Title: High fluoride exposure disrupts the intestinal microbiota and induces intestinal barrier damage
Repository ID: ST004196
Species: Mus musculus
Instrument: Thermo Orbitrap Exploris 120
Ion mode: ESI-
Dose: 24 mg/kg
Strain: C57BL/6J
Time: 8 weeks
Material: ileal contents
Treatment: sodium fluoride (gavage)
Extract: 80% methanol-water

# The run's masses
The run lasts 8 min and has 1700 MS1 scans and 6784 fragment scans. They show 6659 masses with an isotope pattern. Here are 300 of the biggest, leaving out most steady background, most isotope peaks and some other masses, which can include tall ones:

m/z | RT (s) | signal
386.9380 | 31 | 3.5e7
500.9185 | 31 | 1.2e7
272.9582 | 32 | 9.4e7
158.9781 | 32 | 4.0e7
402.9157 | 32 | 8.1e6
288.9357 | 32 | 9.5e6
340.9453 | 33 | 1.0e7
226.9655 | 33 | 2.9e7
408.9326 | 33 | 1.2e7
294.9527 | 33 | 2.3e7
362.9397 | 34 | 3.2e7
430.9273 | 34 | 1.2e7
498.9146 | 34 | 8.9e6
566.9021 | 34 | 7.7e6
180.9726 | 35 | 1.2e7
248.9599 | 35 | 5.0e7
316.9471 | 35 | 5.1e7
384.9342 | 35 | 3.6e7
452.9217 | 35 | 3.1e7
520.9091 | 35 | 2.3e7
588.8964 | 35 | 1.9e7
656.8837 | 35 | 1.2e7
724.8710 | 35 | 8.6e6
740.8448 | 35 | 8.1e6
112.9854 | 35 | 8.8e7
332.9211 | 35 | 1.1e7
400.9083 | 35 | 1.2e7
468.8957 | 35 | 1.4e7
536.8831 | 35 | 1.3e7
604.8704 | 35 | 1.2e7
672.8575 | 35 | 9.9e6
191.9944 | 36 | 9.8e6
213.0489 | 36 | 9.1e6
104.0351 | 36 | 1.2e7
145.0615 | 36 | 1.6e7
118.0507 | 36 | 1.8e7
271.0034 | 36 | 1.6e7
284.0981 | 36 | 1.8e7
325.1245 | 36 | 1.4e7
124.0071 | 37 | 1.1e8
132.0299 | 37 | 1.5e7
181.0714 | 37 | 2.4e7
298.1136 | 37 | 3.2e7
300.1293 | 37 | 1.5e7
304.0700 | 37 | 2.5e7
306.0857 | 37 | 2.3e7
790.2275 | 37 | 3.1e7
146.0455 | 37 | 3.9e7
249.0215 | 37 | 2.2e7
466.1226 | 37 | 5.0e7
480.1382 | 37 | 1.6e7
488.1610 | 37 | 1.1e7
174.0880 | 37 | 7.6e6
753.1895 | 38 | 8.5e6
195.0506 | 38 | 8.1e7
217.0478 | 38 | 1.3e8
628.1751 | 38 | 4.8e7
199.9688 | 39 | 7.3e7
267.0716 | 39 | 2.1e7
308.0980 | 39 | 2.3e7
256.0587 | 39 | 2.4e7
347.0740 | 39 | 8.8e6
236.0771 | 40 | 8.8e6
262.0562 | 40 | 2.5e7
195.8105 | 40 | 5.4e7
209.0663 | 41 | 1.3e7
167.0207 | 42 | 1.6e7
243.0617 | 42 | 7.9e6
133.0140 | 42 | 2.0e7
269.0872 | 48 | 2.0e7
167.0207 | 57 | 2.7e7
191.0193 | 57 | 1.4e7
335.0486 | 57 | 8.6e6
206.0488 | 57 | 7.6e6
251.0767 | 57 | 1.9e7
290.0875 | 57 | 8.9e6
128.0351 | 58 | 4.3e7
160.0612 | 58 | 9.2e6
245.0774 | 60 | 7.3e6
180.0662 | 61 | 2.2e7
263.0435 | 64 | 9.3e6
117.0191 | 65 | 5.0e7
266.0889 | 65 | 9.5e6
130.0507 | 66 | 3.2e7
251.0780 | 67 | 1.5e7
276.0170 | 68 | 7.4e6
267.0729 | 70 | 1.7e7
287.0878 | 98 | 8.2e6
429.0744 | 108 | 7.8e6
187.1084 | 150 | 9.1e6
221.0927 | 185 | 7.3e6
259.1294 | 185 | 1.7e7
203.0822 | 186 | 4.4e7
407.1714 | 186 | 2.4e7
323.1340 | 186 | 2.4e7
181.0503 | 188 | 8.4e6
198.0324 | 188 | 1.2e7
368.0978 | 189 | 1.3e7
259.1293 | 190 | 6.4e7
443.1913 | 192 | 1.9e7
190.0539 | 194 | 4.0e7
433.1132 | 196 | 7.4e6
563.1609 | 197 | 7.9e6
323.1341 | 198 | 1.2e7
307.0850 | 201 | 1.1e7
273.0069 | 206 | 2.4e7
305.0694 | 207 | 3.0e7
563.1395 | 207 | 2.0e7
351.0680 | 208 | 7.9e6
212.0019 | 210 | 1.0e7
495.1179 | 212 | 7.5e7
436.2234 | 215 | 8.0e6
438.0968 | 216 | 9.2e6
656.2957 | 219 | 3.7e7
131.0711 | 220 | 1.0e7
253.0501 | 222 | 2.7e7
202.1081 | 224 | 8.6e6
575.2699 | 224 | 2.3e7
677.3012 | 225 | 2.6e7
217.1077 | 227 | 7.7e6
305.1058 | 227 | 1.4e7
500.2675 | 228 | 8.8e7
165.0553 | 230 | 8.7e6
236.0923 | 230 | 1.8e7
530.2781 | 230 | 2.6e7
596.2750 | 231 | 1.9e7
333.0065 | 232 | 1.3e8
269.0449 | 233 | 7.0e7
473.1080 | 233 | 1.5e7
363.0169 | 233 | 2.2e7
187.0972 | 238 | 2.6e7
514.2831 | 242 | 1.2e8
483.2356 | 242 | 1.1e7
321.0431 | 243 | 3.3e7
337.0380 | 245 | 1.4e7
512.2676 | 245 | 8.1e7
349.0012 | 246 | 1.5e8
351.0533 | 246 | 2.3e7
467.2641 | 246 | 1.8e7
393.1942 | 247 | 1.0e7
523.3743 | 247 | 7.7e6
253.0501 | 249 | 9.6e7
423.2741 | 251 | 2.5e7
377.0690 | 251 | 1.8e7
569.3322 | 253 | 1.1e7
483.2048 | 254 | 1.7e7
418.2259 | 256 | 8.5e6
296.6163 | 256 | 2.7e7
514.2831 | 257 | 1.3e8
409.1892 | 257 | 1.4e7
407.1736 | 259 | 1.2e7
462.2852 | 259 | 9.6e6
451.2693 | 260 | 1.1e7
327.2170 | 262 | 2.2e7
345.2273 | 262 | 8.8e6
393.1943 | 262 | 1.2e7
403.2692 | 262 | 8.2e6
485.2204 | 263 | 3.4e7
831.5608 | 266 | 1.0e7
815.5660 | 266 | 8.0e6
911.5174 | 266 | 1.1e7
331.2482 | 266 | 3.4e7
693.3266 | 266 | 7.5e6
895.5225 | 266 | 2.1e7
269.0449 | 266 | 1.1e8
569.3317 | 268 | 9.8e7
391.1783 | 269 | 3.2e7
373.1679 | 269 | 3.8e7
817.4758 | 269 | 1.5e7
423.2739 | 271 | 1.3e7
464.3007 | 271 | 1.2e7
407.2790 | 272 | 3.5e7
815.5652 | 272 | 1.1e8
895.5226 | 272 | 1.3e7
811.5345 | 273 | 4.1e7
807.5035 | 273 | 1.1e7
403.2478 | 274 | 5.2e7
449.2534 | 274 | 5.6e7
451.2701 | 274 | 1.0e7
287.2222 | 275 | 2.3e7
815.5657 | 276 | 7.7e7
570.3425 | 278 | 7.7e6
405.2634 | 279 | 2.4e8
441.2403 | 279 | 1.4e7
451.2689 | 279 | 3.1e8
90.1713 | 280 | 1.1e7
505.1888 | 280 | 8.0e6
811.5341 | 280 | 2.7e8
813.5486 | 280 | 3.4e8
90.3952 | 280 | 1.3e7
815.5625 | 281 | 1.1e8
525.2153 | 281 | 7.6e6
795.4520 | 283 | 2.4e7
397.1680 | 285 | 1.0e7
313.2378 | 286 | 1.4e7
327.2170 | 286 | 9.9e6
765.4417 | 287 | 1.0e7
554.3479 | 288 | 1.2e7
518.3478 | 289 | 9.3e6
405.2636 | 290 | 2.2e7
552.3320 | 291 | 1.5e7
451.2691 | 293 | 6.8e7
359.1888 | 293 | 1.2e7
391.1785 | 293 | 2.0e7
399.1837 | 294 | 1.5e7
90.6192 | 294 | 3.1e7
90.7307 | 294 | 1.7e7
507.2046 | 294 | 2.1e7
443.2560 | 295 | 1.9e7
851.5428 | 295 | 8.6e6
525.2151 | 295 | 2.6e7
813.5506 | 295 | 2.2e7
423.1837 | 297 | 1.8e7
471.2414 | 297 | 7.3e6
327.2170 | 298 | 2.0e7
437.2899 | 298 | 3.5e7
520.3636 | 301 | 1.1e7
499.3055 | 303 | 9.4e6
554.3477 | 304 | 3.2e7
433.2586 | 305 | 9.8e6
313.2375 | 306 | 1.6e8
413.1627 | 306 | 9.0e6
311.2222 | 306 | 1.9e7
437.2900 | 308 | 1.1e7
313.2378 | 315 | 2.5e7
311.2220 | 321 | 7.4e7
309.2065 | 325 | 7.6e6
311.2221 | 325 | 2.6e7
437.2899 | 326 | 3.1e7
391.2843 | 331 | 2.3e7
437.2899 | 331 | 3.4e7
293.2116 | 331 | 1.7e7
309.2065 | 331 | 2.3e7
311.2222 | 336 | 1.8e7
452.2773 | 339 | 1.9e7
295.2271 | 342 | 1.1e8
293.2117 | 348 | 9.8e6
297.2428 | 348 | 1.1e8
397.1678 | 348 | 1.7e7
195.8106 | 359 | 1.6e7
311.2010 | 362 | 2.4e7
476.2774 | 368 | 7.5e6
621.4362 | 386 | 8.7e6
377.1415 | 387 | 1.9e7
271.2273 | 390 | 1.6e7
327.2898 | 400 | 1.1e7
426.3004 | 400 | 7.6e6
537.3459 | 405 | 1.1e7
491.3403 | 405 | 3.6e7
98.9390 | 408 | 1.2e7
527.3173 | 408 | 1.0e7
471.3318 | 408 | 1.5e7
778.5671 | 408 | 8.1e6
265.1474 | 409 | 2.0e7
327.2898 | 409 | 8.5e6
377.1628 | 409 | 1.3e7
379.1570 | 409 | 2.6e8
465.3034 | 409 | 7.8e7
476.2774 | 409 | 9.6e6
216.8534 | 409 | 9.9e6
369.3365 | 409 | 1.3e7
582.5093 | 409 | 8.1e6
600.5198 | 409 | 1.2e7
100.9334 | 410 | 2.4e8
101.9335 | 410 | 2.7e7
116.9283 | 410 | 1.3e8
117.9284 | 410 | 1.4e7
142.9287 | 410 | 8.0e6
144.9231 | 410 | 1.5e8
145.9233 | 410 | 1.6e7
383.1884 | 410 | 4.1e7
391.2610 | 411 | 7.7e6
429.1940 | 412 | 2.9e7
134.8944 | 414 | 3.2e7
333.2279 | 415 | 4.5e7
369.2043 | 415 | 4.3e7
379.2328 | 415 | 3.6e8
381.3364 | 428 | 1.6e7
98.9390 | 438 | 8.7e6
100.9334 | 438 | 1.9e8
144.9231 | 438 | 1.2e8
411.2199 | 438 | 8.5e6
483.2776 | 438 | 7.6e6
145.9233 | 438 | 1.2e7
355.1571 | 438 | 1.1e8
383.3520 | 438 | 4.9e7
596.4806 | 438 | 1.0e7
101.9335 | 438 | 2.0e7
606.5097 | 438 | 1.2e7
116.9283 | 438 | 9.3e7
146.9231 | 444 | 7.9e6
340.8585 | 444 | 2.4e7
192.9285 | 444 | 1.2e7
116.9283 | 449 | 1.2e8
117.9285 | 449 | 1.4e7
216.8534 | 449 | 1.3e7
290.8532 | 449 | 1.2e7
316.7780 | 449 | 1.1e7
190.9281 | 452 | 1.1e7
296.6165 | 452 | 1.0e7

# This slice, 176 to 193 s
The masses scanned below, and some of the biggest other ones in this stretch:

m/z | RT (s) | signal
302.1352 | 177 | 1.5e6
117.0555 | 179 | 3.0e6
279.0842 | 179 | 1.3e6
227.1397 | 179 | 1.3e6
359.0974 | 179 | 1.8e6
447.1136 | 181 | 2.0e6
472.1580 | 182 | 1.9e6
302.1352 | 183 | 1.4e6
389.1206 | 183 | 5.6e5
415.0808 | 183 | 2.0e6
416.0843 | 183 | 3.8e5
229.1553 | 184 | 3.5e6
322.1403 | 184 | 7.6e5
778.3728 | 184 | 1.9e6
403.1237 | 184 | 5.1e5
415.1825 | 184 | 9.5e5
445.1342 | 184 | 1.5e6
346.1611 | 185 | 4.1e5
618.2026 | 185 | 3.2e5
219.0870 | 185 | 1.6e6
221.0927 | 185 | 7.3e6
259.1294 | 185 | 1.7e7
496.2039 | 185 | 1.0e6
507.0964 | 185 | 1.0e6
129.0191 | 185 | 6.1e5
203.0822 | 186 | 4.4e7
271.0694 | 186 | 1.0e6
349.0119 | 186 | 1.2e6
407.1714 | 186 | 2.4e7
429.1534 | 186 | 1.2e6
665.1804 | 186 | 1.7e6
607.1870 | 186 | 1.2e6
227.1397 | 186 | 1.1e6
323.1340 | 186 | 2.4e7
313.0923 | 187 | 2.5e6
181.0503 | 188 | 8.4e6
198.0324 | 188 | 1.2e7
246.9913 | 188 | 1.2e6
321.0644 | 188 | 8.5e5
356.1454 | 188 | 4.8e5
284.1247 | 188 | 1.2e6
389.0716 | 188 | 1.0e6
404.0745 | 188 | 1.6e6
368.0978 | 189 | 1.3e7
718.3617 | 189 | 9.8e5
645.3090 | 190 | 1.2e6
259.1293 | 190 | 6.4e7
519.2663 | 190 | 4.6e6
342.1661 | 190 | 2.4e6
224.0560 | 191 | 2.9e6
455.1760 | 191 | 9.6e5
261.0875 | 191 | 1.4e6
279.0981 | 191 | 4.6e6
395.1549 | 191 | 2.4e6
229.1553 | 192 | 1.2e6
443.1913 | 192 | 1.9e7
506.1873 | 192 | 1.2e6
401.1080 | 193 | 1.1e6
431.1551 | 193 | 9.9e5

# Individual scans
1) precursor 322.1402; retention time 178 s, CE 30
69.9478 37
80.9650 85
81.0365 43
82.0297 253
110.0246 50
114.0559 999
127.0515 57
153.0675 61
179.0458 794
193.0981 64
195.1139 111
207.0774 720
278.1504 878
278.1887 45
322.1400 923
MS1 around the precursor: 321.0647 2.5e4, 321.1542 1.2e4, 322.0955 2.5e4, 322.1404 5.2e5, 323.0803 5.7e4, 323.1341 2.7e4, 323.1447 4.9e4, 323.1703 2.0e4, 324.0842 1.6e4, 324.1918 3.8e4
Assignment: Composition C15H20N3O5-; not identified further.
Peaks:
- 322.1400: C15H20N3O5- precursor
- 278.1504: C14H20N3O3- loss of CO2
- 207.0774: C10H11N2O3-
- 195.1139: C10H15N2O2-
- 193.0981: C10H13N2O2-
- 179.0458: C8H7N2O3-
- 153.0675: C7H9N2O2-
- 127.0515: C5H7N2O2-
- 114.0559: C5H8NO2-
- 110.0246: C5H4NO2-
- 82.0297: C4H4NO-

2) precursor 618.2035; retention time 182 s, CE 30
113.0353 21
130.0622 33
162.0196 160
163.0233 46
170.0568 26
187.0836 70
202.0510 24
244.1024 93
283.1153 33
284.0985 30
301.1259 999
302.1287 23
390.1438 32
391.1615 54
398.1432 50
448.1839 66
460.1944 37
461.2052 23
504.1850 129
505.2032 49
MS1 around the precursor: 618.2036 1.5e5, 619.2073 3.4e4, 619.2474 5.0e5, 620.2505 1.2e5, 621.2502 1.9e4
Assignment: Tentative formulas, best first: C34H31F3N3O3S-, score 0.34.

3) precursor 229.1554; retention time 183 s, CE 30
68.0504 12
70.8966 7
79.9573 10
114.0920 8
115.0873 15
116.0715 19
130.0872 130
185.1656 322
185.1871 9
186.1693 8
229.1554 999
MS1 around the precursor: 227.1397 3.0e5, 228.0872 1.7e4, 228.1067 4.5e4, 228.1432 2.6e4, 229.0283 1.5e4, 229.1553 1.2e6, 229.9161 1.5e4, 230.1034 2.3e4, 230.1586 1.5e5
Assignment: Ion C11H21N2O3-, likely [M-H]- of C11H22N2O3; structure open. Class: Carboxylic acids and derivatives.
Peaks:
- 229.1554: C11H21N2O3- precursor
- 185.1656: C10H21N2O- loss of CO2
- 130.0872: C6H12NO2- loss of C5H9NO
- 116.0715: C5H10NO2-
- 115.0873: C5H11N2O-
Candidates for C11H22N2O3 [M-H]-, with the chance of each:
- Valylleucine, CC(C)CC(NC(=O)C(N)C(C)C)C(=O)O: 0.19
- ValylIsoleucine, CCC(C)C(NC(=O)C(N)C(C)C)C(=O)O: 0.10
- something else: 0.71

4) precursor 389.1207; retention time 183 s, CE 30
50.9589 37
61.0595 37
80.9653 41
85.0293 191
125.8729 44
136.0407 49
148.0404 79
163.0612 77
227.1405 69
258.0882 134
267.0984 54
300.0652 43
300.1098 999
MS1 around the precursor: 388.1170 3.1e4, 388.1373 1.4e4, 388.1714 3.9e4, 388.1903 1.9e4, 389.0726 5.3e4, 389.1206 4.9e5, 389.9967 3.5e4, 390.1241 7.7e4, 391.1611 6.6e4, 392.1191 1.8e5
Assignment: Tentative composition C16H17N6O6-. This ion alone may not settle the call.
Peaks:
- 300.1098: C14H14N5O3- loss of C2H3NO3
- 267.0984: C12H15N2O5-
- 258.0882: C13H12N3O3-
- 148.0404: C8H6NO2-
- 136.0407: C7H6NO2-
- 85.0293: C4H5O2-

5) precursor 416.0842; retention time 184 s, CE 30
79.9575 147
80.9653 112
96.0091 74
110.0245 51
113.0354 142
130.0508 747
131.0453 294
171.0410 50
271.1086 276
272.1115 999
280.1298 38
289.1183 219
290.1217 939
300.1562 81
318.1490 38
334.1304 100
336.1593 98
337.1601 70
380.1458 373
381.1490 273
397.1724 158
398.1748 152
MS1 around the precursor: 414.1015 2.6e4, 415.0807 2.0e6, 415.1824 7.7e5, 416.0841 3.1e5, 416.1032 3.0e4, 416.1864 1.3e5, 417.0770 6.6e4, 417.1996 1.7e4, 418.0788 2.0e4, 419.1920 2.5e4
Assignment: Low-mass fragments fit 171.0410 C6H7N2O4-, 130.0508 C5H8NO3-, 113.0354 C4H5N2O2-, 110.0245 C5H4NO2-, 96.0091 C4H2NO2-.

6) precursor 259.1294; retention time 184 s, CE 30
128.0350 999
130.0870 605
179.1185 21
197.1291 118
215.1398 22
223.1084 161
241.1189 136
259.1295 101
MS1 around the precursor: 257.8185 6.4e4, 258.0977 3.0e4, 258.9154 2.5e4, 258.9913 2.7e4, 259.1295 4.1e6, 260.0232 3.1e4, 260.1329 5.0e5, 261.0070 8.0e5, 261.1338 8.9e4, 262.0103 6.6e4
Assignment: Composition C11H19N2O5-; not identified further.
Peaks:
- 259.1295: C11H19N2O5- precursor
- 241.1189: C11H17N2O4- loss of H2O
- 223.1084: C11H15N2O3- loss of 2 H2O
- 197.1291: C10H17N2O2- loss of CH2O3
- 130.0870: C6H12NO2-
- 128.0350: C5H6NO3-

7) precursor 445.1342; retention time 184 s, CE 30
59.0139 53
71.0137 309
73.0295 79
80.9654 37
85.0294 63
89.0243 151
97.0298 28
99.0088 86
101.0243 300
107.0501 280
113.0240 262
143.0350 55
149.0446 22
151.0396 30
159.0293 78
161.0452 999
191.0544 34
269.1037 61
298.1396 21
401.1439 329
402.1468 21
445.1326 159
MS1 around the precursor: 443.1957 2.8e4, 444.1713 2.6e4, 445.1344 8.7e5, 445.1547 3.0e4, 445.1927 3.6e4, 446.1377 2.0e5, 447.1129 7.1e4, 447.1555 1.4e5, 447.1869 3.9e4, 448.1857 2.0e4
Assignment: Ion C19H25O12-, likely [M-H]- of C19H26O12; structure open. Class: Organooxygen compounds.
Peaks:
- 445.1326: C19H25O12- precursor
- 401.1439: C18H25O10- loss of CO2
- 161.0452: C6H9O5-
- 159.0293: C6H7O5-
- 143.0350: C6H7O4-
- 113.0240: C5H5O3-
- 107.0501: C7H7O-
- 101.0243: C4H5O3-
- 99.0088: C4H3O3-
- 89.0243: C3H5O3-
- 85.0294: C4H5O2-
- 73.0295: C3H5O2-
- 71.0137: C3H3O2-
- 59.0139: C2H3O2-

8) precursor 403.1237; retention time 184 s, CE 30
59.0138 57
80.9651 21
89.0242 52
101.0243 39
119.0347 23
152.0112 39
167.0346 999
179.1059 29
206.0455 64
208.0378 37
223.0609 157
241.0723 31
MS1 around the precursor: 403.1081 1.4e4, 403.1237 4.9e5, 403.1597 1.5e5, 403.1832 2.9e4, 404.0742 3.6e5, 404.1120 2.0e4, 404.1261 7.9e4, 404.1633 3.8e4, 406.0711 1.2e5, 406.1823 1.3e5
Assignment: Ion C17H23O11-, likely [M-H]- of C17H24O11; structure open.
Peaks:
- 223.0609: C11H11O5-
- 167.0346: C8H7O4-
- 89.0242: C3H5O3-
- 59.0138: C2H3O2-
Candidates for C17H24O11 [M-H]-, with the chance of each:
- COc1cc(C(=O)OCC(O)COC2OC(CO)C(O)C(O)C2O)ccc1O (in silico): 0.11
- COc1cc(C(=O)OCC(CO)OC2OC(CO)C(O)C(O)C2O)ccc1O (in silico): 0.06
- something else: 0.83

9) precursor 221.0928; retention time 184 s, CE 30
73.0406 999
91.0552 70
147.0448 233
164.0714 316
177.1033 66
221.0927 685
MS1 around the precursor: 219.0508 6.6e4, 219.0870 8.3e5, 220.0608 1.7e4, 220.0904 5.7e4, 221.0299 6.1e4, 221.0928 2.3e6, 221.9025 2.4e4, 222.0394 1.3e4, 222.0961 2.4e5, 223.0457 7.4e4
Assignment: Composition C11H13N2O3-; not identified further.
Peaks:
- 221.0927: C11H13N2O3- precursor
- 177.1033: C10H13N2O- loss of CO2
- 164.0714: C9H10NO2- loss of C2H3NO
- 147.0448: C9H7O2- loss of C2H6N2O
- 91.0552: C7H7-
- 73.0406: C2H5N2O-

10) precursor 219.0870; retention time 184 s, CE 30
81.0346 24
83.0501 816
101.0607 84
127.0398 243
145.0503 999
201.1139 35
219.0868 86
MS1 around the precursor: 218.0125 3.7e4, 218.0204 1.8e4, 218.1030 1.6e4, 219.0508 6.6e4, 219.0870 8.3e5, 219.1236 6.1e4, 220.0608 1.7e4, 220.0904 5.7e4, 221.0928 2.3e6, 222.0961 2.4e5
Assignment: Composition C9H15O6-; not identified further. Class: Hydroxy acids and derivatives.
Peaks:
- 219.0868: C9H15O6- precursor
- 145.0503: C6H9O4- loss of C3H6O2
- 127.0398: C6H7O3- loss of C3H8O3
- 101.0607: C5H9O2-
- 83.0501: C5H7O-

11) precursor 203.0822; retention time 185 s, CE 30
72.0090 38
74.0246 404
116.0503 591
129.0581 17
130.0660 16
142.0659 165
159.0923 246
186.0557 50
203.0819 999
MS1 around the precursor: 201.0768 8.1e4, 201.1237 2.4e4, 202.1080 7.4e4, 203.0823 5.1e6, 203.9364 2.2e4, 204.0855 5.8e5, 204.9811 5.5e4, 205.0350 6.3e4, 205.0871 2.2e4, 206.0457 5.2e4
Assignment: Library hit: Tryptophan; C11H12N2O2; [M-H]-; NC(Cc1c[nH]c2ccccc12)C(=O)O.
Peaks:
- 203.0819: C11H11N2O2- precursor
- 186.0557: C11H8NO2- loss of NH3
- 159.0923: C10H11N2- loss of CO2
- 142.0659: C10H8N- loss of CH3NO2
- 116.0503: C8H6N- (*c1c[nH]c2ccccc12)
- 74.0246: C2H4NO2- glycinate
- 72.0090: C2H2NO2-

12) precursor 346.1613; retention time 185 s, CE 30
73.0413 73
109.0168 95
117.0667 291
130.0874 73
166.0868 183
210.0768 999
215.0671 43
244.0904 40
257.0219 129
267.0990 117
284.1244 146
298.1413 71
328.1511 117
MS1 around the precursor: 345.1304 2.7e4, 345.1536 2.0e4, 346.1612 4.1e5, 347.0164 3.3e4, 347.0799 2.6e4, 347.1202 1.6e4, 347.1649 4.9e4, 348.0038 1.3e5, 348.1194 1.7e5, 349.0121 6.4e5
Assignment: Ion C14H24N3O7-, likely [M-H]- of C14H25N3O7; structure open.
Peaks:
- 328.1511: C14H22N3O6- loss of H2O
- 284.1244: C12H18N3O5- loss of C2H6O2
- 267.0990: C12H15N2O5-
- 215.0671: C8H11N2O5-
- 210.0768: C10H12NO4-
- 166.0868: C9H12NO2-
- 130.0874: C6H12NO2-
- 117.0667: C4H9N2O2-
- 73.0413: C2H5N2O-
Candidates for C14H25N3O7 [M-H]-, with the chance of each:
- Thr-Asp-Ile, CCC(C)C(NC(=O)C(CC(=O)O)NC(=O)C(N)C(C)O)C(=O)O: 0.18
- Thr-Asp-Leu, CC(C)CC(NC(=O)C(CC(=O)O)NC(=O)C(N)C(C)O)C(=O)O: 0.08
- something else: 0.74

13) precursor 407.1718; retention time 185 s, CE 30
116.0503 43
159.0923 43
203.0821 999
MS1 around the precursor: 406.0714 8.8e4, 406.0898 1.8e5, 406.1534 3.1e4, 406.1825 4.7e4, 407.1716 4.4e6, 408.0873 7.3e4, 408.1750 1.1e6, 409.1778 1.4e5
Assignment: Appears at about the same time as scan 11, and together they fit one molecule, C11H12N2O2, as [M-H]- there and [2M-H]- here. That would make the ion C22H23N4O4-.
Peaks:
- 203.0821: C11H11N2O2-
- 159.0923: C10H11N2-
- 116.0503: C8H6N-

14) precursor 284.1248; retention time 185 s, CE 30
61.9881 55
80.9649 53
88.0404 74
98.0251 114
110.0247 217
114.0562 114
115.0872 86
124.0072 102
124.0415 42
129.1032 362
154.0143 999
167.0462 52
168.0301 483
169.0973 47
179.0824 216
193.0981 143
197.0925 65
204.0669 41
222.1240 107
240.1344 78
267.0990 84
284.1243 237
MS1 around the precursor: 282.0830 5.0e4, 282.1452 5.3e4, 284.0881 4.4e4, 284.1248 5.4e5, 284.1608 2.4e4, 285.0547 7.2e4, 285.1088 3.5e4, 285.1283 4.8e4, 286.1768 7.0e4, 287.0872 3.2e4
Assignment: Tentative composition C12H18N3O5-. Class: Carboxylic acids and derivatives.
Peaks:
- 284.1243: C12H18N3O5- precursor
- 267.0990: C12H15N2O5- loss of NH3
- 240.1344: C11H18N3O3- loss of CO2
- 222.1240: C11H16N3O2- loss of CH2O3
- 204.0669: C11H10NO3-
- 197.0925: C9H13N2O3- loss of C3H5NO2
- 193.0981: C10H13N2O2- loss of C2H5NO3
- 179.0824: C9H11N2O2-
- 169.0973: C8H13N2O2-
- 168.0301: C7H6NO4-
- 167.0462: C7H7N2O3-
- 154.0143: C6H4NO4-
- 129.1032: C6H13N2O-
- 115.0872: C5H11N2O-
- 114.0562: C5H8NO2-
- 110.0247: C5H4NO2-
- 98.0251: C4H4NO2-
- 88.0404: C3H6NO2-

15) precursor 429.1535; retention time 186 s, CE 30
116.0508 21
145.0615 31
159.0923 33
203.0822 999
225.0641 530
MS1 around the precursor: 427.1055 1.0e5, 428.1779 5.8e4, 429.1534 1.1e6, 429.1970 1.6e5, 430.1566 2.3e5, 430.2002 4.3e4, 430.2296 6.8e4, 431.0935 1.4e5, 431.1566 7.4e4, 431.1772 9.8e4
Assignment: Elutes with scan 11, and together they fit one molecule, C11H12N2O2, as [M-H]- there and [2M+Na-2H]- here. The ion is then C22H22N4NaO4-.
Peaks:
- 225.0641: C11H10N2NaO2-
- 203.0822: C11H11N2O2-

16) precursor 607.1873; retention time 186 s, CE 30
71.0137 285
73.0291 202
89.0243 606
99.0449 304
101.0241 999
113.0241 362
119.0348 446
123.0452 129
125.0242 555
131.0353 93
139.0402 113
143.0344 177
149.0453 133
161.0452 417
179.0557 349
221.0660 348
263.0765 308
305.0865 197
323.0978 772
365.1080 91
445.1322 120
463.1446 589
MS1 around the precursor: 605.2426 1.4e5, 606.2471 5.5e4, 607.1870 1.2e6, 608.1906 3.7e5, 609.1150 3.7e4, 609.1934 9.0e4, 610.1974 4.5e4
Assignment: Composition C25H35O17-; not identified further.
Peaks:
- 463.1446: C19H27O13-
- 365.1080: C14H21O11-
- 323.0978: C12H19O10-
- 305.0865: C12H17O9-
- 263.0765: C10H15O8-
- 221.0660: C8H13O7-
- 179.0557: C6H11O6-
- 161.0452: C6H9O5-
- 149.0453: C5H9O5-
- 143.0344: C6H7O4-
- 139.0402: C7H7O3-
- 131.0353: C5H7O4-
- 125.0242: C6H5O3-
- 123.0452: C7H7O2-
- 119.0348: C4H7O4-
- 113.0241: C5H5O3-
- 101.0241: C4H5O3-
- 99.0449: C5H7O2-
- 89.0243: C3H5O3-
- 73.0291: C3H5O2-
- 71.0137: C3H3O2-

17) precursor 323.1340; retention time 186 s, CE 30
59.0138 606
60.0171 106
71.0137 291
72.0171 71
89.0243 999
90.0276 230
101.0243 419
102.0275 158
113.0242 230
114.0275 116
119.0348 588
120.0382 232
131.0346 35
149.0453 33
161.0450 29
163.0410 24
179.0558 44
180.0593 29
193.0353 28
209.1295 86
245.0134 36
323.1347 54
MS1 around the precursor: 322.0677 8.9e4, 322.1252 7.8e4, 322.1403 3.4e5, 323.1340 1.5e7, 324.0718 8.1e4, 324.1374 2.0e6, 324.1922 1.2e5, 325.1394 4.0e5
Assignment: Composition C13H23O9-; not identified further.
Peaks:
- 323.1347: C13H23O9- precursor
- 179.0558: C6H11O6-
- 119.0348: C4H7O4-
- 113.0242: C5H5O3-
- 101.0243: C4H5O3-
- 89.0243: C3H5O3-
- 71.0137: C3H3O2-
- 59.0138: C2H3O2-

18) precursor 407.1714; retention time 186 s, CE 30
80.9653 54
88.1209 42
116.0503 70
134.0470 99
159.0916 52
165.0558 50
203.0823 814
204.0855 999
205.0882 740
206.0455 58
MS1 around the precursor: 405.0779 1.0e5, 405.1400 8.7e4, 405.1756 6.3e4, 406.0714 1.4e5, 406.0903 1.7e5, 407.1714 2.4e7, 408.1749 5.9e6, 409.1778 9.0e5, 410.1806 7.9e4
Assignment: Elutes with scan 11, and together they fit one molecule, C11H12N2O2, as [M-H]- there and [2M-H]- here. So this ion is probably C22H23N4O4-.
Peaks:
- 206.0455: C10H8NO4-
- 203.0823: C11H11N2O2-
- 165.0558: C9H9O3-
- 159.0916: C10H11N2-
- 116.0503: C8H6N-

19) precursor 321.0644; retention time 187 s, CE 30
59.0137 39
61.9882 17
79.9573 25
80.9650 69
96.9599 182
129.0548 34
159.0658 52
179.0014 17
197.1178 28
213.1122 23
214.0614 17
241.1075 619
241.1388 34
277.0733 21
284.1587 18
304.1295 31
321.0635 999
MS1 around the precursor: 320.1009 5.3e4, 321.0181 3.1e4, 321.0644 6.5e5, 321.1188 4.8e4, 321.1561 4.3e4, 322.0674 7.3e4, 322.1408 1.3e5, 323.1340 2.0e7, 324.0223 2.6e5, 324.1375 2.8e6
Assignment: Ion C12H17O8S-, likely [M-H]- of C12H18O8S; structure open.
Peaks:
- 321.0635: C12H17O8S- precursor
- 241.1075: C12H17O5- loss of SO3
- 197.1178: C11H17O3-
- 159.0658: C7H11O4-
- 129.0548: C6H9O3-
- 96.9599: HO4S-
- 80.9650: HO3S-
- 59.0137: C2H3O2-

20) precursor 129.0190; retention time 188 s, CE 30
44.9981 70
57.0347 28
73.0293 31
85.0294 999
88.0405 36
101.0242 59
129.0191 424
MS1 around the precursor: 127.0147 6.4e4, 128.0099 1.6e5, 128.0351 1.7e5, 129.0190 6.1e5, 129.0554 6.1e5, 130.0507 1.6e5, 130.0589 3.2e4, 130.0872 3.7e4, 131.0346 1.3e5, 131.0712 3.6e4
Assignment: Ion C5H5O4-, likely [M-H]- of C5H6O4; structure open.
Peaks:
- 129.0191: C5H5O4- precursor
- 101.0242: C4H5O3- loss of CO
- 85.0294: C4H5O2- loss of CO2
- 44.9981: CHO2- loss of C4H4O2
Candidates for C5H6O4 [M-H]-, with the chance of each:
- Citraconic acid, CC(=CC(=O)O)C(=O)O: 0.34
- 2-methyl-3,4-dioxobutanoic acid, CC(C(=O)O)C(=O)C=O: 0.07
- O=C1CCC(C(=O)O)O1: 0.04
- 2,5-dioxopentanoic acid, O=CCCC(=O)C(=O)O: 0.04
- something else: 0.51

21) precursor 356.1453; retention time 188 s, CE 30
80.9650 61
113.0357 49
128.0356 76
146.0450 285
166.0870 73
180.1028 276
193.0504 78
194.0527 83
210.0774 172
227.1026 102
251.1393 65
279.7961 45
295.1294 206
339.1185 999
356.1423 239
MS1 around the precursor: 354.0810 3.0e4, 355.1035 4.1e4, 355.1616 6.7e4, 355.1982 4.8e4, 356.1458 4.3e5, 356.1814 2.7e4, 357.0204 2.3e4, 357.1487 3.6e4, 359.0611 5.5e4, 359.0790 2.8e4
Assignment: Ion C15H22N3O7-, likely [M-H]- of C15H23N3O7; structure open. A better scan would help confirm this.
Peaks:
- 356.1423: C15H22N3O7- precursor
- 339.1185: C15H19N2O7- loss of NH3
- 295.1294: C14H19N2O5- loss of CH3NO2
- 251.1393: C13H19N2O3-
- 227.1026: C10H15N2O4-
- 210.0774: C10H12NO4-
- 193.0504: C10H9O4-
- 180.1028: C10H14NO2-
- 166.0870: C9H12NO2-
- 146.0450: C5H8NO4-
- 128.0356: C5H6NO3-
- 113.0357: C4H5N2O2-

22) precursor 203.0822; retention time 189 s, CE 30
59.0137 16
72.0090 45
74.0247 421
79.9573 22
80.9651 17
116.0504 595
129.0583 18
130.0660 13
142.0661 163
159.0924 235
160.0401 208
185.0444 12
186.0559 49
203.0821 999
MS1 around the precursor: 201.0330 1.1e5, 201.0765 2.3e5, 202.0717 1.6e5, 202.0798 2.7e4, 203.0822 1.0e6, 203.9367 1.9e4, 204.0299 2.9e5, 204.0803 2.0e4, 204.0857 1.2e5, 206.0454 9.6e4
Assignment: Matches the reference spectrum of Tryptophan. Formula C11H12N2O2, ion [M-H]-, structure NC(Cc1c[nH]c2ccccc12)C(=O)O.
Peaks:
- 203.0821: C11H11N2O2- precursor
- 186.0559: C11H8NO2- loss of NH3
- 159.0924: C10H11N2- loss of CO2
- 142.0661: C10H8N- loss of CH3NO2
- 116.0504: C8H6N- (*c1c[nH]c2ccccc12)
- 74.0247: C2H4NO2- glycinate
- 72.0090: C2H2NO2-

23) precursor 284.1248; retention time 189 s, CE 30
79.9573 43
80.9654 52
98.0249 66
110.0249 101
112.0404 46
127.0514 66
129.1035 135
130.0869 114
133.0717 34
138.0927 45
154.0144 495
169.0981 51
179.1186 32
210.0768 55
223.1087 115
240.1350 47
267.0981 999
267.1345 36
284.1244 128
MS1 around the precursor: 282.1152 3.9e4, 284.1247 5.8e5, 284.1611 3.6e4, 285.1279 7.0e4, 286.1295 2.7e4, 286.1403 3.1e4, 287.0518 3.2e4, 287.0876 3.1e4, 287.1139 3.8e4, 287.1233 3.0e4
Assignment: Tentative composition C12H18N3O5-.
Peaks:
- 284.1244: C12H18N3O5- precursor
- 267.0981: C12H15N2O5- loss of NH3
- 240.1350: C11H18N3O3- loss of CO2
- 223.1087: C11H15N2O3- loss of CH3NO2
- 210.0768: C10H12NO4- loss of C2H6N2O
- 169.0981: C8H13N2O2-
- 154.0144: C6H4NO4-
- 138.0927: C8H12NO-
- 130.0869: C6H12NO2-
- 129.1035: C6H13N2O-
- 127.0514: C5H7N2O2-
- 112.0404: C5H6NO2-
- 110.0249: C5H4NO2-
- 98.0249: C4H4NO2-

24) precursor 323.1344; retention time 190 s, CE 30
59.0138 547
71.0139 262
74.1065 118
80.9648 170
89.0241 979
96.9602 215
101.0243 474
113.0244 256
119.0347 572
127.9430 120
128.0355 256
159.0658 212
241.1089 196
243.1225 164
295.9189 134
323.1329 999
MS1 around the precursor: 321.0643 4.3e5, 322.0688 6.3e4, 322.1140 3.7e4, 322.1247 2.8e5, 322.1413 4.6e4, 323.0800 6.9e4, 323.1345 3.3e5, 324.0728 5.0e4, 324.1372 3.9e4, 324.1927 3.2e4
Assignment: Ion C13H23O9-, likely [M-H]- of C13H24O9; structure open.
Peaks:
- 323.1329: C13H23O9- precursor
- 243.1225: C12H19O5- loss of CH4O4
- 159.0658: C7H11O4-
- 119.0347: C4H7O4-
- 113.0244: C5H5O3-
- 101.0243: C4H5O3-
- 89.0241: C3H5O3-
- 71.0139: C3H3O2-
- 59.0138: C2H3O2-

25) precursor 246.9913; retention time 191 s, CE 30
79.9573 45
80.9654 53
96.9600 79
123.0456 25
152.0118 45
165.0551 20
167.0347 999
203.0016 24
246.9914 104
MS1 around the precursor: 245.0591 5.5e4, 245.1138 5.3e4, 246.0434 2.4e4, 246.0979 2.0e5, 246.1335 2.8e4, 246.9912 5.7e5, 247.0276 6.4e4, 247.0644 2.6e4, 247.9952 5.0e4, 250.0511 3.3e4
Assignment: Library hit: vanillic acid sulfateacid lactone; C8H8O7S; [M-H]-; COc1cc(C(=O)O)ccc1OS(=O)(=O)O.
Peaks:
- 246.9914: C8H7O7S- precursor
- 203.0016: C7H7O5S- loss of CO2
- 167.0347: C8H7O4- (*Oc1ccc(C(=O)O)cc1OC)
- 123.0456: C7H7O2-
- 96.9600: HO4S- hydrogen sulfate

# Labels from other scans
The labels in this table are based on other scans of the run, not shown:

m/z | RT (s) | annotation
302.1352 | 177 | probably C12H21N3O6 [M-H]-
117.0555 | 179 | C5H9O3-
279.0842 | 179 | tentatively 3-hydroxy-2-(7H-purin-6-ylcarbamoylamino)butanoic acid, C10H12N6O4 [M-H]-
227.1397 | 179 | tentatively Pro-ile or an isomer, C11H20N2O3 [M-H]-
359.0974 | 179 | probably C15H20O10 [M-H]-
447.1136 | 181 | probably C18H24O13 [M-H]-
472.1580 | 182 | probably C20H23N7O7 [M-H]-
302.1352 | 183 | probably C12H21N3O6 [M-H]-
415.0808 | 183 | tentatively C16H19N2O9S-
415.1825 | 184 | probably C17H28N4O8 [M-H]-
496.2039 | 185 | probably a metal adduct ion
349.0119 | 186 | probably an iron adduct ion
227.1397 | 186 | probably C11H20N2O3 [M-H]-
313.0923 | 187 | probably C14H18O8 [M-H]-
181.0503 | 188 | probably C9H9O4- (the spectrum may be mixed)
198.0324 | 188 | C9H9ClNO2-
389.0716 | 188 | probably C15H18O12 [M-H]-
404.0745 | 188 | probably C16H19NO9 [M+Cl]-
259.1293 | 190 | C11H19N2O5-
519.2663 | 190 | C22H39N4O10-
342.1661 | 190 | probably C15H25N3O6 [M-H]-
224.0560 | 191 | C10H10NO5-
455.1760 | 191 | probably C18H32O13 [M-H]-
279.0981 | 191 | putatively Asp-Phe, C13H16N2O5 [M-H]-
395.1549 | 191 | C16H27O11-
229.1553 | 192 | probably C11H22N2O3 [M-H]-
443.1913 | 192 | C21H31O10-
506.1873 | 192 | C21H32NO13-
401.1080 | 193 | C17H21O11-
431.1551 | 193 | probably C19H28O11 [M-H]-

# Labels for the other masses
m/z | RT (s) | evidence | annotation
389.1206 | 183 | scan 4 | tentatively C16H17N6O6-
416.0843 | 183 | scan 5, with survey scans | probably an isotope peak of 415.0808
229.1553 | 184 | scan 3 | probably C11H22N2O3 [M-H]-
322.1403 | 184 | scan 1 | C15H20N3O5-
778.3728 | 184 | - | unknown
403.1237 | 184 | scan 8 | probably C17H24O11 [M-H]-
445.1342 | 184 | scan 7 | probably C19H26O12 [M-H]-
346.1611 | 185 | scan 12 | probably C14H25N3O7 [M-H]-
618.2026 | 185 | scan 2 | unknown
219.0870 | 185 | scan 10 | C9H15O6-
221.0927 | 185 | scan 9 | C11H13N2O3-
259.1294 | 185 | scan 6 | C11H19N2O5-
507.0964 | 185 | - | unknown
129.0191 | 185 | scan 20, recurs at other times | probably C5H6O4 [M-H]- (perhaps background, or a peak's tail)
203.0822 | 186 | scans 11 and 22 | putatively Tryptophan, C11H12N2O2 [M-H]-
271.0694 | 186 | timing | probably [M-H+HCOONa]- of the molecule that gives 203.0822 (putatively Tryptophan)
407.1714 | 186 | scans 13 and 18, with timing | probably [2M-H]- of the molecule that gives 203.0822 (putatively Tryptophan)
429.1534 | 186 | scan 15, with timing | probably [2M+Na-2H]- of the molecule that gives 203.0822 (putatively Tryptophan)
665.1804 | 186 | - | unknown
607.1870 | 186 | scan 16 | C25H35O17-
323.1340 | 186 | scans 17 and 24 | probably C13H24O9 [M-H]-
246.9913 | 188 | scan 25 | putatively vanillic acid sulfateacid lactone, C8H8O7S [M-H]-
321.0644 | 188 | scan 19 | probably C12H18O8S [M-H]-
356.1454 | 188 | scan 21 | probably C15H23N3O7 [M-H]-
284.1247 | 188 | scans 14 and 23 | tentatively C12H18N3O5-
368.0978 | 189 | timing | probably [M-H]- of the molecule that gives 404.0745 (C16H19NO9)
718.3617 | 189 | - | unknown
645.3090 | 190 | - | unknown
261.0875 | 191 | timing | probably [M-H-H2O]- of the molecule that gives 279.0981 (putatively Asp-Phe)

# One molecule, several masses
- At 186 s, 4 masses probably come from one molecule, putatively Tryptophan (C11H12N2O2): 203.0822 [M-H]-, 271.0694 [M-H+HCOONa]-, 407.1714 [2M-H]- and 429.1534 [2M+Na-2H]-.
- At 188 s, 2 masses probably come from one molecule, C16H19NO9: 404.0745 [M+Cl]- and 368.0978 [M-H]-.
- At 191 s, 2 masses probably come from one molecule, putatively Asp-Phe (C13H16N2O5): 279.0981 [M-H]- and 261.0875 [M-H-H2O]-.